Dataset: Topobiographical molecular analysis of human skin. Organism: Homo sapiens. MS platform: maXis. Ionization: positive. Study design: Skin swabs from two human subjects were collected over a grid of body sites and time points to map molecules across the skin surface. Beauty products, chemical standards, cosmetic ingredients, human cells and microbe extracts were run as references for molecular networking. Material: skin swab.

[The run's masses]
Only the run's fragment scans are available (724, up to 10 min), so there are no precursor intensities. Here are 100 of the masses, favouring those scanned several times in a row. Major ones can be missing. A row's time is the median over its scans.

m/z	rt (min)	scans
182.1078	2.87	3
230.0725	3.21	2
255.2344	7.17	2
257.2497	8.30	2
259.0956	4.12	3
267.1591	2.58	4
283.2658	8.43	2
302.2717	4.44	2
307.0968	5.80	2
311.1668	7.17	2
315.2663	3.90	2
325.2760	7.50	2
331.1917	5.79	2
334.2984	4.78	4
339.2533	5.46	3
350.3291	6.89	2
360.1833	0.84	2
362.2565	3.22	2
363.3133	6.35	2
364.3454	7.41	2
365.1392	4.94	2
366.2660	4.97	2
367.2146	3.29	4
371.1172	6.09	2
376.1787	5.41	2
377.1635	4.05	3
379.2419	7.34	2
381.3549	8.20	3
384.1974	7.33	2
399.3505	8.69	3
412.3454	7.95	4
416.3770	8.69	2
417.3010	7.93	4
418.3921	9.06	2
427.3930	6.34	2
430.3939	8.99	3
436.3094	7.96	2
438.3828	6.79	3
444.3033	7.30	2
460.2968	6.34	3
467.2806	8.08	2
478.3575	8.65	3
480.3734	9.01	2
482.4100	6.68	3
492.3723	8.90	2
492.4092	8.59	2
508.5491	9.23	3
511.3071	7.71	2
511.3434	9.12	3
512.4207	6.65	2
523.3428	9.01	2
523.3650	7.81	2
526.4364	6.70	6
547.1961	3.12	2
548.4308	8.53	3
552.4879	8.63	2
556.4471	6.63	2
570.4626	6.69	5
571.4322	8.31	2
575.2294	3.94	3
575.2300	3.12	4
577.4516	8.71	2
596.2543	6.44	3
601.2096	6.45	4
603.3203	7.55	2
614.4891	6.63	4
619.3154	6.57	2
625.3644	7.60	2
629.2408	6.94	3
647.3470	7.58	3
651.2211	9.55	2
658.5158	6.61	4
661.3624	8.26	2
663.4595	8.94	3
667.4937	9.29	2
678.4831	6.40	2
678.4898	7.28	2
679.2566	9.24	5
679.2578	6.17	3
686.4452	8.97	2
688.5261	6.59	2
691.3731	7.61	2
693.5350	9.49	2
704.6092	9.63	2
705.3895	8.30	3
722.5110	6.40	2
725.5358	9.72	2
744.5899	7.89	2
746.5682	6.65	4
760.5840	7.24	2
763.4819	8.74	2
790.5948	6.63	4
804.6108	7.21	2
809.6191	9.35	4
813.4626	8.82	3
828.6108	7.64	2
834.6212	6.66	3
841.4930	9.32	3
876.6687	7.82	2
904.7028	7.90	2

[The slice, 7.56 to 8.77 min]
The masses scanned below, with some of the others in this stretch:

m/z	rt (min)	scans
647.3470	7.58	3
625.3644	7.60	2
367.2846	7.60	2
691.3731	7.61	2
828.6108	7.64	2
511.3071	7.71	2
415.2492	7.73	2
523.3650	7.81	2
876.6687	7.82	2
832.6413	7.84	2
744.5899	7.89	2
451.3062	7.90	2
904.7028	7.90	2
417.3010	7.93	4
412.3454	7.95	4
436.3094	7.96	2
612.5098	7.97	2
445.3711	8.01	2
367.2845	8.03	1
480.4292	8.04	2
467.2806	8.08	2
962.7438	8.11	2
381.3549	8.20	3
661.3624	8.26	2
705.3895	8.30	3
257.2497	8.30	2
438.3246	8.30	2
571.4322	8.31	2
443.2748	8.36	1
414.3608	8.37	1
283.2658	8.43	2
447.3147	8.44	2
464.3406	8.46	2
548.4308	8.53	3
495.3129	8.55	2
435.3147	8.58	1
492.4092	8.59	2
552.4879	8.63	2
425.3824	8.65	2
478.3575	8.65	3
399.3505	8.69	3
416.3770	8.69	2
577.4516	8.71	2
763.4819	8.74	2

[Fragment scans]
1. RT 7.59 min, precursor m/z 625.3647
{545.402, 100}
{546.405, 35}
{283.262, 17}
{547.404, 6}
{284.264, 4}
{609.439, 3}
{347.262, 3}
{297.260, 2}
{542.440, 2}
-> Ion C28H58NaO11S+, likely [M+Na]+ of C28H58O11S; structure open. Likely class: Organic sulfuric acids and derivatives.
Peak assignments:
545.402: C28H58NaO8+ (SO3 lost)
283.262: C18H35O2+
Candidates for C28H58O11S [M+Na]+, with the chance of each:
CCCCCCCCCCCCCCOCCOCCOCCOCCOCCOCCOCCOS(=O)(=O)O 51%
something else 49%

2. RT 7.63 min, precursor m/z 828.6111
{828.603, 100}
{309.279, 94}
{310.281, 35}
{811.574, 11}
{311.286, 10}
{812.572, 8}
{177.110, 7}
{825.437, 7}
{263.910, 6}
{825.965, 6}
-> Ion C42H86NO14+, likely [M+NH4]+ of C42H82O14; structure open. This scan alone may not settle the call.
Peak assignments:
828.603: C42H86NO14+ (precursor)
812.572: C41H82NO14+ (CH4 lost)
811.574: C42H83O14+ (NH3 lost)
309.279: C20H37O2+
177.110: C8H17O4+
Candidates for C42H82O14 [M+NH4]+, with the chance of each:
CCCCCCCCC=CCCCCCCCC(=O)OCCOCCOCCOCCOCCOCCOCCOCCOCCOCCOCCOCCO 41%
CCCCCCCCC=CCCCCCCCC(=O)C(O)COCCOCCOCCOCCOCCOCCOCCOCCOCCOCCOCCO 3%
something else 56%

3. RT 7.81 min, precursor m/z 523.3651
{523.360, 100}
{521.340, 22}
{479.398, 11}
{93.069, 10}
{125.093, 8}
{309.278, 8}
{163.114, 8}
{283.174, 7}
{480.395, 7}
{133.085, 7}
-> Best ion formula, uncertain: C28H52NaO7+. Another ion of the same compound would help confirm this.

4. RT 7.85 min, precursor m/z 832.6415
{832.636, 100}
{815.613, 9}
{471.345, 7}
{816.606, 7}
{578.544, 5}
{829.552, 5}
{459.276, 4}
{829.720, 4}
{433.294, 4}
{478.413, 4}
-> Best ion formula, uncertain: C42H90NO14+. This scan alone may not settle the call.
Peak assignments:
832.636: C42H90NO14+ (precursor)
816.606: C41H86NO14+ (CH4 lost)
815.613: C42H87O14+ (NH3 lost)
478.413: C26H56NO6+
459.276: C20H43O11+
433.294: C26H41O5+

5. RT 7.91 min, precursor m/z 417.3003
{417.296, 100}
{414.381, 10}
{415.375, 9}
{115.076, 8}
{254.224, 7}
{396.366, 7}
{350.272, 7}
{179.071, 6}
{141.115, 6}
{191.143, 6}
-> Best ion formula, uncertain: C24H42NaO4+. Another ion of the same compound would help confirm this.

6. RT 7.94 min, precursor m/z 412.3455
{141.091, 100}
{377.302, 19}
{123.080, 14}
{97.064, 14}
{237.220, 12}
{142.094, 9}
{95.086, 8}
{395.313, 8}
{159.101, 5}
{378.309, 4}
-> Best ion formula, uncertain: C24H46NO4+. This scan alone may not settle the call.
Peak assignments:
395.313: C24H43O4+ (NH3 lost)
377.302: C24H41O3+ (H2O + NH3 lost)
237.220: C16H29O+ (C8H17NO3 lost)
159.101: C8H15O3+
141.091: C8H13O2+
123.080: C8H11O+
97.064: C6H9O+
95.086: C7H11+

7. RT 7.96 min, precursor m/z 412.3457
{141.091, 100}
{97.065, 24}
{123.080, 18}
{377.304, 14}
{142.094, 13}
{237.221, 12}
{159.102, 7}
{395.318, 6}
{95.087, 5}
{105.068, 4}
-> Best ion formula, uncertain: C24H46NO4+. This scan alone may not settle the call.
Peak assignments:
377.304: C24H41O3+ (H2O + NH3 lost)
237.221: C16H29O+ (C8H17NO3 lost)
159.102: C8H15O3+
141.091: C8H13O2+
123.080: C8H11O+
105.068: C8H9+
97.065: C6H9O+
95.087: C7H11+

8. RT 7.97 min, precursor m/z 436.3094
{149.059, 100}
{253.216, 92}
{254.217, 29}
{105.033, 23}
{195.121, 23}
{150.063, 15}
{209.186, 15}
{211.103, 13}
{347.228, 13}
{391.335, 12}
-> Ion C25H42NO5+, likely [M+NH4]+ of C25H38O5; structure open. Likely class: Benzene and substituted derivatives. This scan alone may not settle the call.
Peak assignments:
253.216: C16H29O2+ (C9H13NO3 lost)
195.121: C8H19O5+
149.059: C9H9O2+
105.033: C7H5O+

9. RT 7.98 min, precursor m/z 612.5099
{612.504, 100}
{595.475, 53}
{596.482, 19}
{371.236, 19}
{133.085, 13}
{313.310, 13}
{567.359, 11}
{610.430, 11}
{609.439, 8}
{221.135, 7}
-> [M+NH4]+ of C32H66O9; a weak lead is CCCCCCCCCCCCCCCCOCCOCCOCCOCCOCCOCCOCCOCCO or something close to it. This scan alone may not settle the call.
Peak assignments:
612.504: C32H70NO9+ (precursor)
595.475: C32H67O9+ (NH3 lost)
313.310: C20H41O2+
221.135: C10H21O5+

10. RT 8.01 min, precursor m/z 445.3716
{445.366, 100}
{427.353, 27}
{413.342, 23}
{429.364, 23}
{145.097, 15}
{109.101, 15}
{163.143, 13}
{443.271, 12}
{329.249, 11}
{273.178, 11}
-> Best ion formula, uncertain: C29H49O3+. This scan alone may not settle the call.

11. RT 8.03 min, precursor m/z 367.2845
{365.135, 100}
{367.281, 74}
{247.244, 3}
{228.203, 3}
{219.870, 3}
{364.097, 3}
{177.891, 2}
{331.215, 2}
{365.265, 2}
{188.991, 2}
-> Composition C20H40NaO4+; not identified further. Another ion of the same compound would help confirm this. Much of the strong signal is not assigned to this ion.

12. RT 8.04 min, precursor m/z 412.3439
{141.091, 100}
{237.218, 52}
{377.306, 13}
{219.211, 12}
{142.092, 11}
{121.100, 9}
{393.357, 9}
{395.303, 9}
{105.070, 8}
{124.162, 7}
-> Best ion formula, uncertain: C24H46NO4+.
Peak assignments:
377.306: C24H41O3+ (H2O + NH3 lost)
237.218: C16H29O+ (C8H17NO3 lost)
219.211: C16H27+ (C8H19NO4 lost)
141.091: C8H13O2+
121.100: C9H13+
105.070: C8H9+

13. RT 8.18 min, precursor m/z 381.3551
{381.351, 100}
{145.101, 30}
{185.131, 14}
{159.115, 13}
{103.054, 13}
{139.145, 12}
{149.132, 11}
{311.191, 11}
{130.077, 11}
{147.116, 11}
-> Best ion formula, uncertain: C28H45+. Likely class: Steroids and steroid derivatives. This scan alone may not settle the call.
Peak assignments:
381.351: C28H45+ (precursor)
185.131: C14H17+ (C14H28 lost)
159.115: C12H15+
149.132: C11H17+
147.116: C11H15+
145.101: C11H13+
103.054: C8H7+

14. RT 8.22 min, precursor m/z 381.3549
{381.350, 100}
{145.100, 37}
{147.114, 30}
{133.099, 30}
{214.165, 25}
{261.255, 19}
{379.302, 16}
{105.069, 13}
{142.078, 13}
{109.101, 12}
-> Best ion formula, uncertain: C28H45+. This scan alone may not settle the call.

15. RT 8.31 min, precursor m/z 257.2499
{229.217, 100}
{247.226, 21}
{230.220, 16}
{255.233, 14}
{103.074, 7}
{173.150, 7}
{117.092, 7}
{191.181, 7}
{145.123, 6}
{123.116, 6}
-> [M+H]+ of C16H32O2; a weak lead is Ethyl myristate, CCCCCCCCCCCCCC(=O)OCC or something close to it. Likely class: Fatty Acyls.
Peak assignments:
229.217: C14H29O2+ (C2H4 lost)
145.123: C8H17O2+ (C8H16 lost)
123.116: C9H15+
117.092: C6H13O2+ (C10H20 lost)
103.074: C5H11O2+ (C11H22 lost)

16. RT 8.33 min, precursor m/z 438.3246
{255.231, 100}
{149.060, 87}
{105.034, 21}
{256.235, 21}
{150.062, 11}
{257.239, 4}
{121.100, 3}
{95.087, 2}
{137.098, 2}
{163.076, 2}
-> Ion C25H44NO5+, likely [M+NH4]+ of C25H40O5; structure open.
Peak assignments:
255.231: C16H31O2+ (C9H13NO3 lost)
149.060: C9H9O2+
105.034: C7H5O+
Candidates for C25H40O5 [M+NH4]+, with the chance of each:
CCCCCCCCCCCCCC(=O)OCCOCCOC(=O)c1ccccc1 (in silico) 21%
something else 79%

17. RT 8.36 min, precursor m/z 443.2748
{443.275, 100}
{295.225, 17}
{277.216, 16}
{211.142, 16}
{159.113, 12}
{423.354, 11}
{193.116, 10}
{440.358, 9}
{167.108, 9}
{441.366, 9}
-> Ion C25H40NaO5+, likely [M+Na]+ of C25H40O5; structure open. Another ion of the same compound would help confirm this.
Peak assignments:
443.275: C25H40NaO5+ (precursor)
277.216: C18H29O2+ (C7H11NaO3 lost)

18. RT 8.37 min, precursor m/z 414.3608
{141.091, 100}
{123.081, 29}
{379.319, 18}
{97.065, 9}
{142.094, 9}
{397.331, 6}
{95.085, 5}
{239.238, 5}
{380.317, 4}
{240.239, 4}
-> Ion C24H48NO4+, likely [M+NH4]+ of C24H44O4; structure open.
Peak assignments:
397.331: C24H45O4+ (NH3 lost)
380.317: C23H42NO3+
379.319: C24H43O3+ (H2O + NH3 lost)
141.091: C8H13O2+
123.081: C8H11O+
97.065: C6H9O+
95.085: C7H11+

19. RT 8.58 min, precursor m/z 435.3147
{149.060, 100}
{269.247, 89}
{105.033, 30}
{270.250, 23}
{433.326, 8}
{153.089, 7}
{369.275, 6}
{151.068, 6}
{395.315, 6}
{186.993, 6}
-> Ion C26H43O5+, likely [M+H]+ of C26H42O5; structure open. Likely class: Benzene and substituted derivatives.
Peak assignments:
369.275: C25H37O2+
269.247: C17H33O2+ (C9H10O3 lost)
153.089: C9H13O2+
149.060: C9H9O2+
105.033: C7H5O+
Candidates for C26H42O5 [M+H]+, with the chance of each:
CCCCCCCCCCCCCCC(=O)OCCOCCOC(=O)c1ccccc1 (in silico) 16%
something else 84%

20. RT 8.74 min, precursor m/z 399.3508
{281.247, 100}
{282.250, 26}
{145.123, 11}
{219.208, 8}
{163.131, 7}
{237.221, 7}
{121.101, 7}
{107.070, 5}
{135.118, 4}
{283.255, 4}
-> Ion C24H47O4+, likely [M+H]+ of C24H46O4; structure open. Likely class: Fatty Acyls.
Peak assignments:
281.247: C18H33O2+ (C6H14O2 lost)
237.221: C16H29O+ (C8H18O3 lost)
219.208: C16H27+
163.131: C8H19O3+
145.123: C8H17O2+
121.101: C9H13+
107.070: C4H11O3+
Candidates for C24H46O4 [M+H]+, with the chance of each:
CCCCCCC=CCCCCCCCC(=O)OCCOCCOCCCC (in silico) 21%
something else 79%

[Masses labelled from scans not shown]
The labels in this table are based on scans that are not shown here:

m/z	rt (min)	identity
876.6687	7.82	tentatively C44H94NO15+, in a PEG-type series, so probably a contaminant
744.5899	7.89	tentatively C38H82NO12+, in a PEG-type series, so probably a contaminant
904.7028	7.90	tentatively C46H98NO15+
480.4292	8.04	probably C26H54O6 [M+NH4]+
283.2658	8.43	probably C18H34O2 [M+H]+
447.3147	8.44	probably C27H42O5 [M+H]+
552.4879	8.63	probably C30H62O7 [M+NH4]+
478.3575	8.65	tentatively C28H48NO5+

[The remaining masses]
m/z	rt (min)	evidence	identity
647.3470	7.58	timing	probably [M+2Na-H]+ of the molecule that gives 625.3644 (C28H58O11S)
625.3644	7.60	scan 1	probably C28H58O11S [M+Na]+
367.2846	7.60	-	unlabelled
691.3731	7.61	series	likely a PEG-type polymer or detergent, one of a series 44.026 Da apart in neutral mass
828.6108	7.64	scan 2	probably C42H82O14 [M+NH4]+
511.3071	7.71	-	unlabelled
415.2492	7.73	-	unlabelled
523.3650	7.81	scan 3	tentatively C28H52NaO7+
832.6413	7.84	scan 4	tentatively C42H90NO14+, in a PEG-type series, so probably a contaminant
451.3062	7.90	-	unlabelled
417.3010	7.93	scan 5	tentatively C24H42NaO4+
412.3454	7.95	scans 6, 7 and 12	tentatively C24H46NO4+
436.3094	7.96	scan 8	probably C25H38O5 [M+NH4]+
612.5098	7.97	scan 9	tentatively CCCCCCCCCCCCCCCCOCCOCCOCCOCCOCCOCCOCCOCCO or an isomer, C32H66O9 [M+NH4]+, usually a lab contaminant
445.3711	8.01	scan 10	tentatively C29H49O3+
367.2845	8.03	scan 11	probably C20H40NaO4+ (the spectrum may be mixed)
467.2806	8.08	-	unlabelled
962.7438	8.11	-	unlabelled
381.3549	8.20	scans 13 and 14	tentatively C28H45+
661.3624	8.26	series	likely a PEG-type polymer or detergent, one of a series 44.026 Da apart in neutral mass
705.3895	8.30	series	likely a PEG-type polymer or detergent, one of a series 44.026 Da apart in neutral mass
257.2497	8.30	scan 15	tentatively Ethyl myristate or an isomer, C16H32O2 [M+H]+
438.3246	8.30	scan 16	probably C25H40O5 [M+NH4]+
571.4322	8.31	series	likely a PEG-type polymer or detergent, one of a series 44.026 Da apart in neutral mass
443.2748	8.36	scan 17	probably C25H40O5 [M+Na]+
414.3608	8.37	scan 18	probably C24H44O4 [M+NH4]+
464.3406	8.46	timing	probably [M+NH4]+ of the molecule that gives 447.3147 (C27H42O5)
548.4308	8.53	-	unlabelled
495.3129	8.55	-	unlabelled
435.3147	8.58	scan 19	probably C26H42O5 [M+H]+
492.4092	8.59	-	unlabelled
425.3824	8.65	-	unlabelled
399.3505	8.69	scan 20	probably C24H46O4 [M+H]+
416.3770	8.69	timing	probably [M+NH4]+ of the molecule that gives 399.3505 (C24H46O4)
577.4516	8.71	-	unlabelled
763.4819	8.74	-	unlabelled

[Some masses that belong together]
- At 7.60 min, 2 masses probably come from one molecule, C28H58O11S: 625.3644 [M+Na]+ and 647.3470 [M+2Na-H]+.
- At 8.44 min, 2 masses probably come from one molecule, C27H42O5: 447.3147 [M+H]+ and 464.3406 [M+NH4]+.
- At 8.69 min, 2 masses probably come from one molecule, C24H46O4: 399.3505 [M+H]+ and 416.3770 [M+NH4]+.